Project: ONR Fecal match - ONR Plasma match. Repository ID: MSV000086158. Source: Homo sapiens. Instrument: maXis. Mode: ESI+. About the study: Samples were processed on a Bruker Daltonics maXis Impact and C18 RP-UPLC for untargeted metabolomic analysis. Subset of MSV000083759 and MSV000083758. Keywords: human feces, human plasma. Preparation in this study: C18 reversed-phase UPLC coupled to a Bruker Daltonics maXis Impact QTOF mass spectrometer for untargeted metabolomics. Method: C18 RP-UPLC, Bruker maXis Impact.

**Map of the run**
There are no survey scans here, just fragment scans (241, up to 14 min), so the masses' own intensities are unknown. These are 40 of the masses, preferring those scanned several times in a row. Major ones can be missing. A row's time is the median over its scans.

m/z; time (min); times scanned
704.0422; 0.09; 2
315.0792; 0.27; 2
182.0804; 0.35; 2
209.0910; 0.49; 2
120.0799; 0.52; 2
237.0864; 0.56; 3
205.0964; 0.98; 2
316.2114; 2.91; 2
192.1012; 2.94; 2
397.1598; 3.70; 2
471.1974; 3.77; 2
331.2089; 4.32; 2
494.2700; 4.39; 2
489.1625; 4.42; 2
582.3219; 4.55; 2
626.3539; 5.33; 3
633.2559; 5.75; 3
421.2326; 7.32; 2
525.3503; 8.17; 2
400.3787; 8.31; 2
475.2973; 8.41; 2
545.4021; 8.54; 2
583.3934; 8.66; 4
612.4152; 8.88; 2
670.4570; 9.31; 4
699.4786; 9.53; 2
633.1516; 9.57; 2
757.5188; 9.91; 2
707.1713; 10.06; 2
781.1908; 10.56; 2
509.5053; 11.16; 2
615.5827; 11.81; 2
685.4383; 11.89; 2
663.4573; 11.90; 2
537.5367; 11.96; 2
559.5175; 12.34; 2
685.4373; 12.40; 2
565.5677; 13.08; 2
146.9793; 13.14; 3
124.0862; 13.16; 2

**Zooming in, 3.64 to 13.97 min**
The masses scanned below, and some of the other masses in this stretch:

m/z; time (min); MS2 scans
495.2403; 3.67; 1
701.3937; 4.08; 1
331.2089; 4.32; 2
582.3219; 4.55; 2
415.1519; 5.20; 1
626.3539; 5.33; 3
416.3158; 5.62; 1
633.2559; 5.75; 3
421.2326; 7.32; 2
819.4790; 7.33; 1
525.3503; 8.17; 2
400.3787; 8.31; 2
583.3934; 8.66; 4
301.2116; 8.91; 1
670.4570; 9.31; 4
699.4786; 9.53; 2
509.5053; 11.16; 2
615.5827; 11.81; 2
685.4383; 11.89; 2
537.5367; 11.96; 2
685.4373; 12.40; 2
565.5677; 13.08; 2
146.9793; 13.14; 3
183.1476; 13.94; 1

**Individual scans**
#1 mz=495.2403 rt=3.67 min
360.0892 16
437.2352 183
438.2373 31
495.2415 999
Ion formula probably C20H40NaO12+. Confidence 0.64.

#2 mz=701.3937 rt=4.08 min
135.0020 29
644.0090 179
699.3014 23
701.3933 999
Ion formula probably C30H62NaO16+. This ion alone may not settle the call.

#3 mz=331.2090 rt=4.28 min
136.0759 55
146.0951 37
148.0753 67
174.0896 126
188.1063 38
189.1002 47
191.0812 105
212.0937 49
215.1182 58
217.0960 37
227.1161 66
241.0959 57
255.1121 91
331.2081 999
By mass alone: 146.0951 C10H12N+, 136.0759 C8H10NO+. Commonly read as 136.0759 (tyrosine immonium), though other structures fit.

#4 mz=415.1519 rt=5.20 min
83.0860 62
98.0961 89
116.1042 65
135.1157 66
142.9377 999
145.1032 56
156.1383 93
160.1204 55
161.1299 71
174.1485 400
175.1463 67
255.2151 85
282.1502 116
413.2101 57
By mass alone: 174.1485 C9H20NO2+, 156.1383 C9H18NO+, 135.1157 C10H15+, 98.0961 C6H12N+, 83.0860 C6H11+.

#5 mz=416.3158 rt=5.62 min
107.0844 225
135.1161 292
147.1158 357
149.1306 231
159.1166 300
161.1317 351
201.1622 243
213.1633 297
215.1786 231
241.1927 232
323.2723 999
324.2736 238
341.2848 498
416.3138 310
[M+H-H2O]+ of C26H43NO4; probably Glycolithocholic acid, CC(CCC(=O)NCC(=O)O)C1CCC2C3CCC4CC(O)CCC4(C)C3CCC12C or a near isomer. Confidence 0.88.
Peaks:
107.0844 C8H11+
135.1161 C10H15+
147.1158 C11H15+
149.1306 C11H17+
159.1166 C12H15+
161.1317 C12H17+
201.1622 C15H21+
213.1633 C16H21+
215.1786 C16H23+
241.1927 C18H25+
323.2723 C24H35+ (C2H7NO3 lost)
416.3138 precursor
Candidates, with the chance of each:
Glycolithocholic acid, CC(CCC(=O)NCC(=O)O)C1CCC2C3CCC4CC(O)CCC4(C)C3CCC12C as [M+H-H2O]+ (31%)
CC(CCC(=O)NCC(=O)O)C1CCC2C3CCC4CC=CCC4(C)C3CCC12C as [M+H]+ (in silico) (3%)
something else (66%)

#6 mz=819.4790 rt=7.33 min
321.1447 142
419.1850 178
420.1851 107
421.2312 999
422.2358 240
Ion formula probably C36H78NaO14P2+. Confidence 0.82.

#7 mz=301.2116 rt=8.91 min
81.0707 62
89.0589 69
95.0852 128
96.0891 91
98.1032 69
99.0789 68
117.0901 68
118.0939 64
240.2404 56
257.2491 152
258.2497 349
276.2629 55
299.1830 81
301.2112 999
By mass alone: 95.0852 C7H11+, 89.0589 C4H9O2+. Commonly read as 89.0589 (polyethylene glycol unit), though other structures fit.

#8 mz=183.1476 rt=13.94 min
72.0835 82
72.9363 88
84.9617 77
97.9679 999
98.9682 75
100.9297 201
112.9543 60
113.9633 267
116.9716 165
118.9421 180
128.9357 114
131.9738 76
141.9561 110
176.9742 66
Reads as inorganic or metal-containing ion. Confidence 0.80.

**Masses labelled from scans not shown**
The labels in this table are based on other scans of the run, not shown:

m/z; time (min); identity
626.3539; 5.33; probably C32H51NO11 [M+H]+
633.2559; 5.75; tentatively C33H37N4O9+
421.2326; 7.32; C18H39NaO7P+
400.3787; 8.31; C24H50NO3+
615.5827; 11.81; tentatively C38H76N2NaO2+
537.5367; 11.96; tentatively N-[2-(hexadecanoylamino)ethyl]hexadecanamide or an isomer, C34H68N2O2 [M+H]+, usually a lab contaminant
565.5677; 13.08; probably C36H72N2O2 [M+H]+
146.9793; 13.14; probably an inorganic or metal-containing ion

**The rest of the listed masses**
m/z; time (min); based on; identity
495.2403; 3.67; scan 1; tentatively C20H40NaO12+
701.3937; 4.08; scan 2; tentatively C30H62NaO16+
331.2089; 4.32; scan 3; unknown
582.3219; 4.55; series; likely an ethoxylated polymer, in a series with steps of C2H4O
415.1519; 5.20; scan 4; unknown
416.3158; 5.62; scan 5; likely Glycolithocholic acid or an isomer, C26H43NO4 [M+H-H2O]+
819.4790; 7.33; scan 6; tentatively C36H78NaO14P2+
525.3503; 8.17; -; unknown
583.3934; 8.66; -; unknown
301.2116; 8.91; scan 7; unknown
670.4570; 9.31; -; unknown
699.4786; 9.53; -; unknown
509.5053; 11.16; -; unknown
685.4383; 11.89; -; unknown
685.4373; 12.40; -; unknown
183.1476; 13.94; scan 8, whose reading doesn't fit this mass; unknown